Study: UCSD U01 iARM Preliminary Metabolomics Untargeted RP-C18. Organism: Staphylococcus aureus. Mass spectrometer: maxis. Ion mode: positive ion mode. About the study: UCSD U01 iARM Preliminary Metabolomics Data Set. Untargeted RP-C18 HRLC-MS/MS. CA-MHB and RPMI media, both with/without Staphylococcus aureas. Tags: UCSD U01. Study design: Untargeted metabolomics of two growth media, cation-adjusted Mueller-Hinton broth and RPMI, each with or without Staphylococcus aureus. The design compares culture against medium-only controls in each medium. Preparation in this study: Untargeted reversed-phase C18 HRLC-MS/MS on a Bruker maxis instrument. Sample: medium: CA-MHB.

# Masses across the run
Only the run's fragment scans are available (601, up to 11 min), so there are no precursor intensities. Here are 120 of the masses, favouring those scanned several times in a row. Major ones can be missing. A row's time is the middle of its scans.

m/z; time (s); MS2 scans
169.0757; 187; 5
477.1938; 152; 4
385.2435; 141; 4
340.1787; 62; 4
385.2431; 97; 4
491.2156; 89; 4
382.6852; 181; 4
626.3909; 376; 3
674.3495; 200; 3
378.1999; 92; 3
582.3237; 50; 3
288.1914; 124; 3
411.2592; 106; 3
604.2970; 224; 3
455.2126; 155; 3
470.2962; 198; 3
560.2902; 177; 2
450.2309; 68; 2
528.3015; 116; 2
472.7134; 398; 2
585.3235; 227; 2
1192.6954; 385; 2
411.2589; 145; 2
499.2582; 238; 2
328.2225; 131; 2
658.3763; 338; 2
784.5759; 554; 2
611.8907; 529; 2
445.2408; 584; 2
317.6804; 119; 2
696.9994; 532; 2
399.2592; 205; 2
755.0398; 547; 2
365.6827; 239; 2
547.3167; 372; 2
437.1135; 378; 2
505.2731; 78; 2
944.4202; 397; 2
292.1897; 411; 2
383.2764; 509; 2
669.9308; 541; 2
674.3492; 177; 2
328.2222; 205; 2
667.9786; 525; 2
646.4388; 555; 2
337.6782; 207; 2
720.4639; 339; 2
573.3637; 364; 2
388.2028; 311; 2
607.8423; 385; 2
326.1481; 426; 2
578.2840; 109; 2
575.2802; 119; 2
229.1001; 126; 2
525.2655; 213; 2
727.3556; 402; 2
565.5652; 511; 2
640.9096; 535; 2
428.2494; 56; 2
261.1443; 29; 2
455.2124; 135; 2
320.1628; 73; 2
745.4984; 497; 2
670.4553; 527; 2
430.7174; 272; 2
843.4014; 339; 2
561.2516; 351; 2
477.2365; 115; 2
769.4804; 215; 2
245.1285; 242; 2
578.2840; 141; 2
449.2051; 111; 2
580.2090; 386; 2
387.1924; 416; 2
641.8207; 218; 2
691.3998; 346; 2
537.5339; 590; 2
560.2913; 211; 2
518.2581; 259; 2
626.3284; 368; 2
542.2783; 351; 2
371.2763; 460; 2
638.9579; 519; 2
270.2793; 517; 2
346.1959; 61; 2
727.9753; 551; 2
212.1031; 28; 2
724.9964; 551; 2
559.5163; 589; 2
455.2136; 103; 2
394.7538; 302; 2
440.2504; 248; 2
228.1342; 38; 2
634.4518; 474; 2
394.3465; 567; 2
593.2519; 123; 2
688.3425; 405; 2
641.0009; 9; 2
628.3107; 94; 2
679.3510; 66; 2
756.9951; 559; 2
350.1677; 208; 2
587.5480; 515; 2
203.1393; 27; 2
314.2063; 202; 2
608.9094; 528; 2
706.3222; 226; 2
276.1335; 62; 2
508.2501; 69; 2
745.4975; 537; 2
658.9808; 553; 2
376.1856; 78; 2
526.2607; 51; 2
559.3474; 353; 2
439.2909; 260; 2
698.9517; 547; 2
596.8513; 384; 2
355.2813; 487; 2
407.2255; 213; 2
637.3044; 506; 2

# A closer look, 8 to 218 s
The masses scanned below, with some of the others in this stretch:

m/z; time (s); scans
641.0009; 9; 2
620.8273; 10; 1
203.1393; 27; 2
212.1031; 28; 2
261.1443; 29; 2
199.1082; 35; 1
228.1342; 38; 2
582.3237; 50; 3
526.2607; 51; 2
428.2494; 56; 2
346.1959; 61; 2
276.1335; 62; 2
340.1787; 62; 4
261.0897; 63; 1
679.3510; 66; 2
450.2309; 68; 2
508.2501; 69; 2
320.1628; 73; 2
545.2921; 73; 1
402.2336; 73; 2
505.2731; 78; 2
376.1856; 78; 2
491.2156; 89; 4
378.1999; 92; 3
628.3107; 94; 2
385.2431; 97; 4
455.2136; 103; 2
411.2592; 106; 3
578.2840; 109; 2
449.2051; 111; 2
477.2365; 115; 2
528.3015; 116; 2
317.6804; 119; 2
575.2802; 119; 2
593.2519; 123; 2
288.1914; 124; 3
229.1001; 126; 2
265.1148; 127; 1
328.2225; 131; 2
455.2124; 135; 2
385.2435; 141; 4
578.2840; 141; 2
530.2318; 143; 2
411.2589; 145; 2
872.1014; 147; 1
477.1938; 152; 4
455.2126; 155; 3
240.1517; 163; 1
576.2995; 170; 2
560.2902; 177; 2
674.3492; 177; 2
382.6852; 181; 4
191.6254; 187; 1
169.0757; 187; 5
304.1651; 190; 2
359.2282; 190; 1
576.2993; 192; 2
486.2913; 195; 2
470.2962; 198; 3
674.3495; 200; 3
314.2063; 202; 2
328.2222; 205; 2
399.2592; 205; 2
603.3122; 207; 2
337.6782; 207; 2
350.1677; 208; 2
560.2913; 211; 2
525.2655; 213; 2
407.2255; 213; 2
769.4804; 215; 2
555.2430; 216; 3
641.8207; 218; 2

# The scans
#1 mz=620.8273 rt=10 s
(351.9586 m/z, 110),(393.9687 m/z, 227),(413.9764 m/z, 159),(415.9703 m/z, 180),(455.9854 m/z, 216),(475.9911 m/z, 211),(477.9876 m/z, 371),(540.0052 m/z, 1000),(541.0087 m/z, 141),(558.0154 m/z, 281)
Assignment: Reads as inorganic or metal-containing ion. Estimated probability 0.80.

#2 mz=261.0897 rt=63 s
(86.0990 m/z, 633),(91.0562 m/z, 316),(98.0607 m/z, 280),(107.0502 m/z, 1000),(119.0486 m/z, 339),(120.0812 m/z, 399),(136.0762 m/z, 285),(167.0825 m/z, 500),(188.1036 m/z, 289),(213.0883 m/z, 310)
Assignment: Precursor loses CH4S to 213.0883.

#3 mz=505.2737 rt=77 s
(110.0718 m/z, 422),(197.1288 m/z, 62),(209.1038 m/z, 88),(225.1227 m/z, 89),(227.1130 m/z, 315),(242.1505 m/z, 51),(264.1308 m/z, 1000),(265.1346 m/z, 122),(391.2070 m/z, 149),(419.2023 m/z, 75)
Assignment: Ion C22H38N6NaO6+, likely [2M+Na]+ of C11H19N3O3; structure open. This ion alone may not settle the call. Estimated probability 0.91.
Assigned peaks: 110.0718 C5H8N3+

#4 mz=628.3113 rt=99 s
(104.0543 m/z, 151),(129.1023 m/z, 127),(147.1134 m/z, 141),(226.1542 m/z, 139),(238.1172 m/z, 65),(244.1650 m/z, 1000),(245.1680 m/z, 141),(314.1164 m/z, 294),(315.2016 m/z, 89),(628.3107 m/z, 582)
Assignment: Ion C27H46N7O8S+, likely [M+H]+ of C27H45N7O8S; structure open. Estimated probability 0.95. Class: Polypeptides.
Assigned peaks: 104.0543 C4H10NS+ | 129.1023 C6H13N2O+ | 147.1134 C6H15N2O2+ | 244.1650 C11H22N3O3+ | 628.3107 C27H46N7O8S+ precursor
Chance of each structure for C27H45N7O8S [M+H]+: CSCCC(NC(=O)C(C)NC(=O)C1CCC(=O)N1)C(=O)NC(C)C(=O)N1CCCC1C(=O)NC(CCCCN)C(=O)O (in silico) (20%) | none of these (80%)

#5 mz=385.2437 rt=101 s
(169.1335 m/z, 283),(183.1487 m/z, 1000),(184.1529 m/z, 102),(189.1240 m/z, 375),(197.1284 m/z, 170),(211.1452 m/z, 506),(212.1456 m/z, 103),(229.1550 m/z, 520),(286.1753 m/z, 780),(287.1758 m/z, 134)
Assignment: Ion C18H33N4O5+, likely [M+H]+ of C18H32N4O5; structure open. Estimated probability 0.95. Class: Polypeptides.
Assigned peaks: 169.1335 C9H17N2O+ | 183.1487 C10H19N2O+ | 189.1240 C8H17N2O3+ | 197.1284 C10H17N2O2+ | 211.1452 C11H19N2O2+ | 229.1550 C11H21N2O3+ | 286.1753 C13H24N3O4+
Chance of each structure for C18H32N4O5 [M+H]+: CC(C)CC(NC(=O)C1CCCN1C(=O)C(N)C(C)C)C(=O)NCC(=O)O (in silico) (17%) | CCC(C)C(NC(=O)C1CCCN1C(=O)C(N)C(C)C)C(=O)NCC(=O)O (in silico) (5%) | none of these (78%)

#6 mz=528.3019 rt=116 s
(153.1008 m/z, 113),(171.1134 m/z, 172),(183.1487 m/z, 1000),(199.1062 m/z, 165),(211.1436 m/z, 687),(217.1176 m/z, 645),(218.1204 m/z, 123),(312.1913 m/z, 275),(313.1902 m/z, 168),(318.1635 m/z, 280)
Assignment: Ion C24H42N5O8+, likely [M+H]+ of C24H41N5O8; structure open. Estimated probability 0.95.
Assigned peaks: 171.1134 C8H15N2O2+ | 183.1487 C10H19N2O+
Chance of each structure for C24H41N5O8 [M+H]+: CC(C)CC(NC(=O)C1CCCN1)C(=O)NC(C(=O)N1CCCC1C(=O)NC(C(=O)O)C(C)O)C(C)O (in silico) (13%) | CCC(C)C(NC(=O)C1CCCN1)C(=O)NC(C(=O)N1CCCC1C(=O)NC(C(=O)O)C(C)O)C(C)O (in silico) (5%) | none of these (82%)

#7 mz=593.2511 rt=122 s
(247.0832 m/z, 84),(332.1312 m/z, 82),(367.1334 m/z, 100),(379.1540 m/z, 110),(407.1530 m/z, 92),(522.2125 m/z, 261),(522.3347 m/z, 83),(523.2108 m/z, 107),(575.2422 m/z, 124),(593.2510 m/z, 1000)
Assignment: Precursor loses H2O to 575.2422. Tentative formulas, best first: C32H37N2O9+, score 0.09.

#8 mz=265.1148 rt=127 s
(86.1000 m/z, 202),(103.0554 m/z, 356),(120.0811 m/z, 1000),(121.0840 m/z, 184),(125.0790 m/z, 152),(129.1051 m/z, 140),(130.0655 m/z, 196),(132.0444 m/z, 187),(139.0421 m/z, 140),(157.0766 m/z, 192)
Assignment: Unassigned.

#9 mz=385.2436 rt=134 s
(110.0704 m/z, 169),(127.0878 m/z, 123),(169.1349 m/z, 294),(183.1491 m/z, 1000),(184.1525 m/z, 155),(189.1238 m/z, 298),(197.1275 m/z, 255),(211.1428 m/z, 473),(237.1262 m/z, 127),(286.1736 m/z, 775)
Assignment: Ion C18H33N4O5+, likely [M+H]+ of C18H32N4O5; structure open. Estimated probability 0.93.
Assigned peaks: 110.0704 C5H8N3+ | 127.0878 C6H11N2O+ | 169.1349 C9H17N2O+ | 183.1491 C10H19N2O+ | 189.1238 C8H17N2O3+ | 197.1275 C10H17N2O2+
Chance of each structure for C18H32N4O5 [M+H]+: CC(C)CC(NC(=O)C1CCCN1C(=O)C(N)C(C)C)C(=O)NCC(=O)O (in silico) (17%) | CCC(C)C(NC(=O)C1CCCN1C(=O)C(N)C(C)C)C(=O)NCC(=O)O (in silico) (5%) | none of these (78%)

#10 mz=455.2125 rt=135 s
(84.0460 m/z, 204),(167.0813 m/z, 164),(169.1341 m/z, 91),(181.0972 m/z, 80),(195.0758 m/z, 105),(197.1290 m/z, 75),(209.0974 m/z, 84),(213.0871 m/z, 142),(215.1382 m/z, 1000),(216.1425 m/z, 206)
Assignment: Ion C20H31N4O8+, likely [M+H]+ of C20H30N4O8; structure open. Estimated probability 0.91. Class: Polypeptides.
Assigned peaks: 84.0460 C4H6NO+ | 167.0813 C8H11N2O2+ | 169.1341 C9H17N2O+ | 181.0972 C9H13N2O2+ | 195.0758 C9H11N2O3+ | 197.1290 C10H17N2O2+ | 209.0974 C15H13O+ | 213.0871 C9H13N2O4+ | 215.1382 C10H19N2O3+
Chance of each structure for C20H30N4O8 [M+H]+: CC(C)C(NC(=O)C1CCCN1C(=O)C(CCC(=O)O)NC(=O)C1CCC(=O)N1)C(=O)O (in silico) (22%) | none of these (78%)

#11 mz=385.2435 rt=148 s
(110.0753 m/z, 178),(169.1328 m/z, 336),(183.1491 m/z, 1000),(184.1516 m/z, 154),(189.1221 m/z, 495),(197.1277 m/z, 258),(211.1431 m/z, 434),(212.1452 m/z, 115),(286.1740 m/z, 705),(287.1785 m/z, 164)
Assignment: Ion C18H33N4O5+, likely [M+H]+ of C18H32N4O5; structure open. Estimated probability 0.97.
Assigned peaks: 169.1328 C9H17N2O+ | 183.1491 C10H19N2O+ | 189.1221 C8H17N2O3+ | 197.1277 C10H17N2O2+ | 286.1740 C13H24N3O4+
Chance of each structure for C18H32N4O5 [M+H]+: CC(C)CC(NC(=O)C1CCCN1C(=O)C(N)C(C)C)C(=O)NCC(=O)O (in silico) (17%) | CCC(C)C(NC(=O)C1CCCN1C(=O)C(N)C(C)C)C(=O)NCC(=O)O (in silico) (5%) | none of these (78%)

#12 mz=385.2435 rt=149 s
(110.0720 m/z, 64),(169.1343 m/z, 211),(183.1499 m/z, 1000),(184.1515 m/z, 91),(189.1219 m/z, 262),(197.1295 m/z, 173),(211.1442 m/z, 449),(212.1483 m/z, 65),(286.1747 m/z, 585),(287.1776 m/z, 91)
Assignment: Ion C18H33N4O5+, likely [M+H]+ of C18H32N4O5; structure open. Estimated probability 0.98.
Assigned peaks: 110.0720 C5H8N3+ | 169.1343 C9H17N2O+ | 183.1499 C10H19N2O+ | 189.1219 C8H17N2O3+ | 197.1295 C10H17N2O2+ | 211.1442 C11H19N2O2+ | 286.1747 C13H24N3O4+
Chance of each structure for C18H32N4O5 [M+H]+: CC(C)CC(NC(=O)C1CCCN1C(=O)C(N)C(C)C)C(=O)NCC(=O)O (in silico) (17%) | CCC(C)C(NC(=O)C1CCCN1C(=O)C(N)C(C)C)C(=O)NCC(=O)O (in silico) (5%) | none of these (78%)

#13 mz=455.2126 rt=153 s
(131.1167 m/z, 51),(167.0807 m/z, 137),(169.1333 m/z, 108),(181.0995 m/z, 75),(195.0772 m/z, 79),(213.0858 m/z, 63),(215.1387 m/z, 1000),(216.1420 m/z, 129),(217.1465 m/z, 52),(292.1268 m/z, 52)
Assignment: Ion C20H31N4O8+, likely [M+H]+ of C20H30N4O8; structure open. Estimated probability 0.94. Class: Polypeptides.
Assigned peaks: 131.1167 C6H15N2O+ | 167.0807 C8H11N2O2+ | 169.1333 C9H17N2O+ | 181.0995 C9H13N2O2+ | 195.0772 C9H11N2O3+ | 215.1387 C10H19N2O3+
Chance of each structure for C20H30N4O8 [M+H]+: CC(C)C(NC(=O)C1CCCN1C(=O)C(CCC(=O)O)NC(=O)C1CCC(=O)N1)C(=O)O (in silico) (22%) | none of these (78%)

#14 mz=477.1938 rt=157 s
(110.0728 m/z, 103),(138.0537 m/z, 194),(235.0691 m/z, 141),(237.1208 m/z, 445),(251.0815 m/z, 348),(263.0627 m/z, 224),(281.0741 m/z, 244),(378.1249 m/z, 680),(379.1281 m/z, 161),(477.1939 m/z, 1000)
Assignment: Appears at about the same time as scan 13, and the two masses fit one molecule, C20H30N4O8, as [M+H]+ there and [M+Na]+ here. That would make the ion C20H30N4NaO8+.
Assigned peaks: 378.1249 C15H21N3NaO7+ | 477.1939 C20H30N4NaO8+ precursor
Chance of each structure for C20H30N4O8 [M+Na]+: CC(C)C(NC(=O)C1CCCN1C(=O)C(CCC(=O)O)NC(=O)C1CCC(=O)N1)C(=O)O (in silico) (23%) | none of these (77%)

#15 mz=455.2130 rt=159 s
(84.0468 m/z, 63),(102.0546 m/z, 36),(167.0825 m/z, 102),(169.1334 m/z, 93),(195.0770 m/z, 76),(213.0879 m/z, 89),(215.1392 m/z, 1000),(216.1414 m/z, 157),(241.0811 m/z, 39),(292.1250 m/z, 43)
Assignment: Ion C20H31N4O8+, likely [M+H]+ of C20H30N4O8; structure open. Estimated probability 0.97.
Assigned peaks: 167.0825 C8H11N2O2+ | 169.1334 C9H17N2O+ | 195.0770 C9H11N2O3+ | 213.0879 C9H13N2O4+ | 215.1392 C10H19N2O3+
Chance of each structure for C20H30N4O8 [M+H]+: CC(C)C(NC(=O)C1CCCN1C(=O)C(CCC(=O)O)NC(=O)C1CCC(=O)N1)C(=O)O (in silico) (22%) | none of these (78%)

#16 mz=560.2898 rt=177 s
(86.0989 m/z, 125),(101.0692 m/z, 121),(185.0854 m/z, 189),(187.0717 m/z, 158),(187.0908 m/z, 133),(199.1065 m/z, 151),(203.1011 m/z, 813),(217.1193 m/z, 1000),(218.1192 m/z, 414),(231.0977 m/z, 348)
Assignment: Not annotated.

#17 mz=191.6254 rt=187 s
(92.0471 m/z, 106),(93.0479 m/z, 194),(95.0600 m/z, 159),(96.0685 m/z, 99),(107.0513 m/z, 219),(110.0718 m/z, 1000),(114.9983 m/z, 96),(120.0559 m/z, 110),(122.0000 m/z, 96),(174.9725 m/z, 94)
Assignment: Unassigned.

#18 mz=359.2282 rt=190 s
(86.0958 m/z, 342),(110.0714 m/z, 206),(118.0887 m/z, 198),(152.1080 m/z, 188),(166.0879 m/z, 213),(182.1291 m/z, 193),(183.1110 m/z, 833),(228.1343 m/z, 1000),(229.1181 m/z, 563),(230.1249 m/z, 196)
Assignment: Fragments with one fitting formula: 86.0958 C5H12N+. Often a marker: 86.0958 (leucine or isoleucine immonium); isomers are possible.

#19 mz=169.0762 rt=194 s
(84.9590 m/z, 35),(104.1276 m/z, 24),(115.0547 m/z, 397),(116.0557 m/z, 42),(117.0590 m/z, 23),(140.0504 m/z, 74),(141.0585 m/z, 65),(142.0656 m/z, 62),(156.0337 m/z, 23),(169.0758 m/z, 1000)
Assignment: Ion C11H9N2+, likely [M+H]+ of C11H8N2; structure open. Estimated probability 0.98. Class: Indoles and derivatives.
Assigned peaks: 115.0547 C9H7+ | 140.0504 C10H6N+ | 142.0656 C10H8N+ | 169.0758 C11H9N2+ precursor
Chance of each structure for C11H8N2 [M+H]+: Carboline, c1ccc2c(c1)[nH]c1ncccc12 (19%) | Norharman, c1ccc2c(c1)[nH]c1cnccc12 (13%) | C1=Cc2ccnc3cccc(c23)N1 (3%) | none of these (65%)

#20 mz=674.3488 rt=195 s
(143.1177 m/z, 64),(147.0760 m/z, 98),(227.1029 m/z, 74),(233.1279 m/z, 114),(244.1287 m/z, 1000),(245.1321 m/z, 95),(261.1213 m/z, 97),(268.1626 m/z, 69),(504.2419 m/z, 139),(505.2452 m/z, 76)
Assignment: Ion C32H48N7O9+, likely [M+H]+ of C32H47N7O9; structure open. Estimated probability 0.94.
Assigned peaks: 143.1177 C7H15N2O+ | 147.0760 C5H11N2O3+ | 268.1626 C8H22N5O5+
Chance of each structure for C32H47N7O9 [M+H]+: CC(N)C(=O)NC(C(=O)N1CCCC1C(=O)NC(Cc1ccc(O)cc1)C(=O)N1CCCC1C(=O)NC(CCC(N)=O)C(=O)O)C(C)C (51%) | none of these (49%)

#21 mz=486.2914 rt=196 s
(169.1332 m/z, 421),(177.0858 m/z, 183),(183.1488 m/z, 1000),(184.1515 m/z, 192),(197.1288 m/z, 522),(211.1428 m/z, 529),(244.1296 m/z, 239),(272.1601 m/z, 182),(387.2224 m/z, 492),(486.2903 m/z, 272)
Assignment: Ion C22H40N5O7+, likely [M+H]+ of C22H39N5O7; structure open. Estimated probability 0.97.
Assigned peaks: 169.1332 C9H17N2O+ | 183.1488 C10H19N2O+ | 197.1288 C10H17N2O2+ | 244.1296 C10H18N3O4+ | 387.2224 C17H31N4O6+ | 486.2903 C22H40N5O7+ precursor

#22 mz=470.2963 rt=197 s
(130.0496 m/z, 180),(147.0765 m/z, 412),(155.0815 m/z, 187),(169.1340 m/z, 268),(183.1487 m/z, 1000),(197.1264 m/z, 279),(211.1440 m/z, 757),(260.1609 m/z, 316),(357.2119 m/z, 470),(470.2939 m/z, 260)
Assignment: Ion C22H40N5O6+, likely [M+H]+ of C22H39N5O6; structure open. Estimated probability 0.95.
Assigned peaks: 130.0496 C5H8NO3+ | 147.0765 C5H11N2O3+ | 155.0815 C7H11N2O2+ | 169.1340 C9H17N2O+ | 183.1487 C10H19N2O+ | 197.1264 C5H17N4O4+ | 211.1440 C11H19N2O2+ | 260.1609 C11H22N3O4+ | 357.2119 C16H29N4O5+ | 470.2939 C22H40N5O6+ precursor

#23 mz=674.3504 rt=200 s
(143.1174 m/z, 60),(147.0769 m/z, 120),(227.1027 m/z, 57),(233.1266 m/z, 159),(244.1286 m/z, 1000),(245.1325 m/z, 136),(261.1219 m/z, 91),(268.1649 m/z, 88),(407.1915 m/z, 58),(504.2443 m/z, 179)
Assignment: Ion C32H48N7O9+, likely [M+H]+ of C32H47N7O9; structure open. Estimated probability 0.96.
Assigned peaks: 143.1174 C7H15N2O+ | 147.0769 C5H11N2O3+
Chance of each structure for C32H47N7O9 [M+H]+: CC(N)C(=O)NC(C(=O)N1CCCC1C(=O)NC(Cc1ccc(O)cc1)C(=O)N1CCCC1C(=O)NC(CCC(N)=O)C(=O)O)C(C)C (51%) | none of these (49%)

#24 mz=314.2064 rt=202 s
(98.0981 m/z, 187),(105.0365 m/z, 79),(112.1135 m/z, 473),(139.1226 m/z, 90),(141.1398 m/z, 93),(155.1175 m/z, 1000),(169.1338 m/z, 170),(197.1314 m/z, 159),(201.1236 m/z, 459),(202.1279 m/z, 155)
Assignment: Ion formula C15H28N3O4+; adduct and structure open. Estimated probability 0.99.
Assigned peaks: 98.0981 C6H12N+ | 112.1135 C7H14N+ | 139.1226 C8H15N2+ | 141.1398 C8H17N2+ | 155.1175 C8H15N2O+ | 169.1338 C9H17N2O+ | 197.1314 C10H17N2O2+ | 201.1236 C9H17N2O3+

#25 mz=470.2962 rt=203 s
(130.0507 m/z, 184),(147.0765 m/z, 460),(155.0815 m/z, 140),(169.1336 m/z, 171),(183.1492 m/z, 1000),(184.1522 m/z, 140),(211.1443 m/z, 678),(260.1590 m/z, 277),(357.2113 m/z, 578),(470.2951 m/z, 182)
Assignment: Ion C22H40N5O6+, likely [M+H]+ of C22H39N5O6; structure open. Estimated probability 0.98.
Assigned peaks: 130.0507 C5H8NO3+ | 147.0765 C5H11N2O3+ | 155.0815 C7H11N2O2+ | 169.1336 C9H17N2O+ | 183.1492 C10H19N2O+ | 211.1443 C11H19N2O2+ | 260.1590 C11H22N3O4+ | 357.2113 C16H29N4O5+ | 470.2951 C22H40N5O6+ precursor

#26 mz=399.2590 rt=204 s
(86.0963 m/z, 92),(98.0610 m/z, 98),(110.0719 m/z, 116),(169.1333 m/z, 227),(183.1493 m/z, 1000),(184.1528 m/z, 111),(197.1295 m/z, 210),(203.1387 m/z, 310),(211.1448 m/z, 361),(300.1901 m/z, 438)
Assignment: Ion C19H35N4O5+, likely [M+H]+ of C19H34N4O5; structure open. Estimated probability 0.95.
Assigned peaks: 86.0963 C5H12N+ | 98.0610 C5H8NO+ | 110.0719 C5H8N3+ | 169.1333 C9H17N2O+ | 183.1493 C10H19N2O+ | 197.1295 C10H17N2O2+ | 203.1387 C9H19N2O3+ | 211.1448 C11H19N2O2+ | 300.1901 C14H26N3O4+
Chance of each structure for C19H34N4O5 [M+H]+: CCC(C)C(NC(=O)C1CCCN1C(=O)C(N)C(C)C)C(=O)NC(C)C(=O)O (in silico) (6%) | CC(C)CC(NC(=O)C1CCCN1C(=O)C(N)C(C)C)C(=O)NC(C)C(=O)O (in silico) (6%) | none of these (88%)

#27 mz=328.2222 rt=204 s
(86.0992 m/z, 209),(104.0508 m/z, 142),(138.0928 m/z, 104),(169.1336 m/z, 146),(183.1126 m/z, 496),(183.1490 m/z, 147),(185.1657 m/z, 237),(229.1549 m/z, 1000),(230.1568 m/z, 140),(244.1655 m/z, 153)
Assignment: Ion C16H30N3O4+, likely [M+H]+ of C16H29N3O4; structure open. Estimated probability 0.91.
Assigned peaks: 104.0508 C7H6N+ | 138.0928 C8H12NO+ | 169.1336 C9H17N2O+ | 183.1126 C9H15N2O2+ | 183.1490 C10H19N2O+ | 185.1657 C10H21N2O+ | 229.1549 C11H21N2O3+ | 244.1655 C11H22N3O3+
Chance of each structure for C16H29N3O4 [M+H]+: Diprotin B, CC(C)CC(NC(=O)C1CCCN1C(=O)C(N)C(C)C)C(=O)O (21%) | CCC(C)C(NC(=O)C1CCCN1C(=O)C(N)C(C)C)C(=O)O (4%) | none of these (75%)

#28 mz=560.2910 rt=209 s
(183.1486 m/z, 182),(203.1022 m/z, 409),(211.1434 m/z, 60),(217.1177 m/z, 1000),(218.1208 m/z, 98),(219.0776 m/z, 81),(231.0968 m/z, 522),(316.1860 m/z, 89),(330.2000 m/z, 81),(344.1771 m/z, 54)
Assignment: Ion C24H42N5O10+, likely [M+H]+ of C24H41N5O10; structure open. Estimated probability 0.95. Class: Polypeptides.
Assigned peaks: 203.1022 C8H15N2O4+ | 219.0776 C11H11N2O3+ | 344.1771 C10H26N5O8+
Chance of each structure for C24H41N5O10 [M+H]+: CCC(C)C(NC(=O)C(CCC(=O)O)NC(=O)C(N)C(C)O)C(=O)N1CCCC1C(=O)NC(C(=O)O)C(C)O (in silico) (12%) | CC(C)CC(NC(=O)C(CCC(=O)O)NC(=O)C(N)C(C)O)C(=O)N1CCCC1C(=O)NC(C(=O)O)C(C)O (in silico) (7%) | none of these (81%)

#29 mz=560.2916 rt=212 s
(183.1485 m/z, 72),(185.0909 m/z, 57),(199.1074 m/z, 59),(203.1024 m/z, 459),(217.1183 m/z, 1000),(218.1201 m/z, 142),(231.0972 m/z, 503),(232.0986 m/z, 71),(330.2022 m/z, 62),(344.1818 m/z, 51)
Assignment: Ion C24H42N5O10+, likely [M+H]+ of C24H41N5O10; structure open. Estimated probability 0.98.
Assigned peaks: 199.1074 C9H15N2O3+ | 203.1024 C8H15N2O4+ | 217.1183 C9H17N2O4+ | 231.0972 C9H15N2O5+
Chance of each structure for C24H41N5O10 [M+H]+: CCC(C)C(NC(=O)C(CCC(=O)O)NC(=O)C(N)C(C)O)C(=O)N1CCCC1C(=O)NC(C(=O)O)C(C)O (in silico) (12%) | CC(C)CC(NC(=O)C(CCC(=O)O)NC(=O)C(N)C(C)O)C(=O)N1CCCC1C(=O)NC(C(=O)O)C(C)O (in silico) (7%) | none of these (81%)

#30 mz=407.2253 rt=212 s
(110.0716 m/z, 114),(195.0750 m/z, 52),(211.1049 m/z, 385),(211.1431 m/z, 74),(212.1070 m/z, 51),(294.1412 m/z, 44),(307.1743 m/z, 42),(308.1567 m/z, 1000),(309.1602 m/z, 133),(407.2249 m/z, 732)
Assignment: Ion C18H32N4NaO5+, likely [M+Na]+ of C18H32N4O5; structure open. Estimated probability 0.97.
Assigned peaks: 110.0716 C5H8N3+ | 294.1412 C12H21N3NaO4+ | 308.1567 C13H23N3NaO4+ | 407.2249 C18H32N4NaO5+ precursor
Chance of each structure for C18H32N4O5 [M+Na]+: CCC(C)C(N)C(=O)NCC(=O)N1CCCC1C(=O)NC(C(=O)O)C(C)C (in silico) (9%) | CC(C)CC(N)C(=O)NCC(=O)N1CCCC1C(=O)NC(C(=O)O)C(C)C (in silico) (7%) | none of these (84%)

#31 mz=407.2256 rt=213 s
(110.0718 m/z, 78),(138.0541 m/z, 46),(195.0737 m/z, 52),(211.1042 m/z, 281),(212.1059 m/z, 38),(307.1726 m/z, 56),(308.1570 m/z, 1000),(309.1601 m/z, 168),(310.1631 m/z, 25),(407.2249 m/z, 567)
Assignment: Ion C18H32N4NaO5+, likely [M+Na]+ of C18H32N4O5; structure open. Estimated probability 0.99.
Assigned peaks: 110.0718 C5H8N3+ | 307.1726 C13H24N4NaO3+ | 308.1570 C13H23N3NaO4+ | 407.2249 C18H32N4NaO5+ precursor
Chance of each structure for C18H32N4O5 [M+Na]+: CCC(C)C(N)C(=O)NCC(=O)N1CCCC1C(=O)NC(C(=O)O)C(C)C (in silico) (9%) | CC(C)CC(N)C(=O)NCC(=O)N1CCCC1C(=O)NC(C(=O)O)C(C)C (in silico) (7%) | none of these (84%)

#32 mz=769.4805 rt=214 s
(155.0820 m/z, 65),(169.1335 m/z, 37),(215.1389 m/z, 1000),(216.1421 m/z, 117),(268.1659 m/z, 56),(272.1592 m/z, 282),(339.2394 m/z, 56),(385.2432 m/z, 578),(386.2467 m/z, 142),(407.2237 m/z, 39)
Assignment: Elutes with scan 30, and the two masses fit one molecule, C18H32N4O5, as [M+Na]+ there and [2M+H]+ here. The ion is then C36H65N8O10+.
Assigned peaks: 155.0820 C7H11N2O2+ | 268.1659 C13H22N3O3+

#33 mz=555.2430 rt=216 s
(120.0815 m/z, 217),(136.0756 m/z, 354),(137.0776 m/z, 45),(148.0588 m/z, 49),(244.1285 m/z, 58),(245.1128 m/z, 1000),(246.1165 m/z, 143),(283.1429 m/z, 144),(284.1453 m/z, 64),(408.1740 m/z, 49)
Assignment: Ion C28H35N4O8+, likely [M+H]+ of C28H34N4O8; structure open. Estimated probability 0.95.
Assigned peaks: 120.0815 C8H10N+ | 136.0756 C8H10NO+ | 244.1285 C10H18N3O4+
Chance of each structure for C28H34N4O8 [M+H]+: NC(Cc1ccccc1)C(=O)NC(Cc1ccc(O)cc1)C(=O)N1CCCC1C(=O)NC(CCC(=O)O)C(=O)O (in silico) (20%) | NC(Cc1ccc(O)cc1)C(=O)NC(Cc1ccccc1)C(=O)N1CCCC1C(=O)NC(CCC(=O)O)C(=O)O (in silico) (3%) | none of these (77%)

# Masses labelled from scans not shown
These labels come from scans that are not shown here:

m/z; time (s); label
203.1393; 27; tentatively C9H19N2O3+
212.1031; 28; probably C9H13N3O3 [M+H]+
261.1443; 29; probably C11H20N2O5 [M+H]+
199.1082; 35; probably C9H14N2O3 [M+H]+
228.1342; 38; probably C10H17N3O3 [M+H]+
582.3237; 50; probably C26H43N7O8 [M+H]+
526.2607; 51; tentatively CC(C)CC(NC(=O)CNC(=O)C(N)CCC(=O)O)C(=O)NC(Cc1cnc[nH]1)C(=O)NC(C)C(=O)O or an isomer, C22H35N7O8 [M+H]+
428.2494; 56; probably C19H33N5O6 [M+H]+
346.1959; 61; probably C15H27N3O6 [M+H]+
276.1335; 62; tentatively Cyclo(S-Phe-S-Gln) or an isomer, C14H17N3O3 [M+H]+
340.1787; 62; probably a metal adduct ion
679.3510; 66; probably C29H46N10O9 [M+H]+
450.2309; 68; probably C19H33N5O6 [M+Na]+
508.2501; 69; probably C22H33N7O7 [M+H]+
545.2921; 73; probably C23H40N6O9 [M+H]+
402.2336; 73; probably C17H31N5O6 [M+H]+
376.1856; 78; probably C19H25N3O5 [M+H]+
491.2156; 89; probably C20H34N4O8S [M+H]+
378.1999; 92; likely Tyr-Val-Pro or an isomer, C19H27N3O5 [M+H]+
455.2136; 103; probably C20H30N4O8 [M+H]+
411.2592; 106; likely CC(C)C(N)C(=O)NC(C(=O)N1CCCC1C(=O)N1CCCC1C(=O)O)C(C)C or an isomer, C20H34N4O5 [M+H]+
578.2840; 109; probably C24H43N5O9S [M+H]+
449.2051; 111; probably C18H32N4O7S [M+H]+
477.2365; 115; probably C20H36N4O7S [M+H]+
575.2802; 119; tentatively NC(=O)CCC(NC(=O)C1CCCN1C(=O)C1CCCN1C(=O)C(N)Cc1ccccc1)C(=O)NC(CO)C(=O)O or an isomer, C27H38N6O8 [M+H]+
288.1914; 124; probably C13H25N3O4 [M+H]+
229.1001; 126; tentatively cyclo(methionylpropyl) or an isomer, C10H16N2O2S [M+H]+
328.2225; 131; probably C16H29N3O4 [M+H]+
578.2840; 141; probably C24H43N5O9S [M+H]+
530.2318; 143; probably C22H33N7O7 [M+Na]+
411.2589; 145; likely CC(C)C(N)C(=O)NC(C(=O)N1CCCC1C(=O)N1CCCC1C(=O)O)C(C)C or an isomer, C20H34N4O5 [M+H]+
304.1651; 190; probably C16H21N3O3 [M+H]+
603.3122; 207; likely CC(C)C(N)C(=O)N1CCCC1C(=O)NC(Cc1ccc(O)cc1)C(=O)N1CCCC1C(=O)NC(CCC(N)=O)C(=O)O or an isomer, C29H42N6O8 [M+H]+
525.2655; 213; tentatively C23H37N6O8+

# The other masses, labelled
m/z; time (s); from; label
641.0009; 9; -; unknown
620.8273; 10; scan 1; probably an inorganic or metal-containing ion
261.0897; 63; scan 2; unknown
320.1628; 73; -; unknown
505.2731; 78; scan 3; probably C11H19N3O3 [2M+Na]+
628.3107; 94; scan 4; probably C27H45N7O8S [M+H]+
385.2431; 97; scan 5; probably C18H32N4O5 [M+H]+
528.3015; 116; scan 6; probably C24H41N5O8 [M+H]+
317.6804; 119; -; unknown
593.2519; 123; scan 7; unknown
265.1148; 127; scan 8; unknown
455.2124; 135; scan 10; probably C20H30N4O8 [M+H]+
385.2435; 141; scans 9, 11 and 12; probably C18H32N4O5 [M+H]+
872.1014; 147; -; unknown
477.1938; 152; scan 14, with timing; probably [M+Na]+ of the molecule that gives 455.2126 (C20H30N4O8)
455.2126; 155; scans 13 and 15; probably C20H30N4O8 [M+H]+
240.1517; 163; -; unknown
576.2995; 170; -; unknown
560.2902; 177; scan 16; unknown
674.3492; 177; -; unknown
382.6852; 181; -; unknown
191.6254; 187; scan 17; unknown
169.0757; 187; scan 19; probably C11H8N2 [M+H]+
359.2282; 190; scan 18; unknown
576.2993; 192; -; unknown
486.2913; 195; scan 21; probably C22H39N5O7 [M+H]+
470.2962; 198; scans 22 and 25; probably C22H39N5O6 [M+H]+
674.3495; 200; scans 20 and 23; probably C32H47N7O9 [M+H]+
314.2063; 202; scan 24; C15H28N3O4+
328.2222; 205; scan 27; probably C16H29N3O4 [M+H]+
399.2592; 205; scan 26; probably C19H34N4O5 [M+H]+
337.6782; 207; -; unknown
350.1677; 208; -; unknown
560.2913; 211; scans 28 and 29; probably C24H41N5O10 [M+H]+
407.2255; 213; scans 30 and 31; probably C18H32N4O5 [M+Na]+
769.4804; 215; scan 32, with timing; probably [2M+H]+ of the molecule that gives 407.2255 (C18H32N4O5)
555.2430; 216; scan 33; probably C28H34N4O8 [M+H]+
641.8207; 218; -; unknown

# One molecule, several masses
- At 155 s, 2 masses probably come from one molecule, C20H30N4O8: 455.2126 [M+H]+ and 477.1938 [M+Na]+.
- At 213 s, 2 masses probably come from one molecule, C18H32N4O5: 407.2255 [M+Na]+ and 769.4804 [2M+H]+.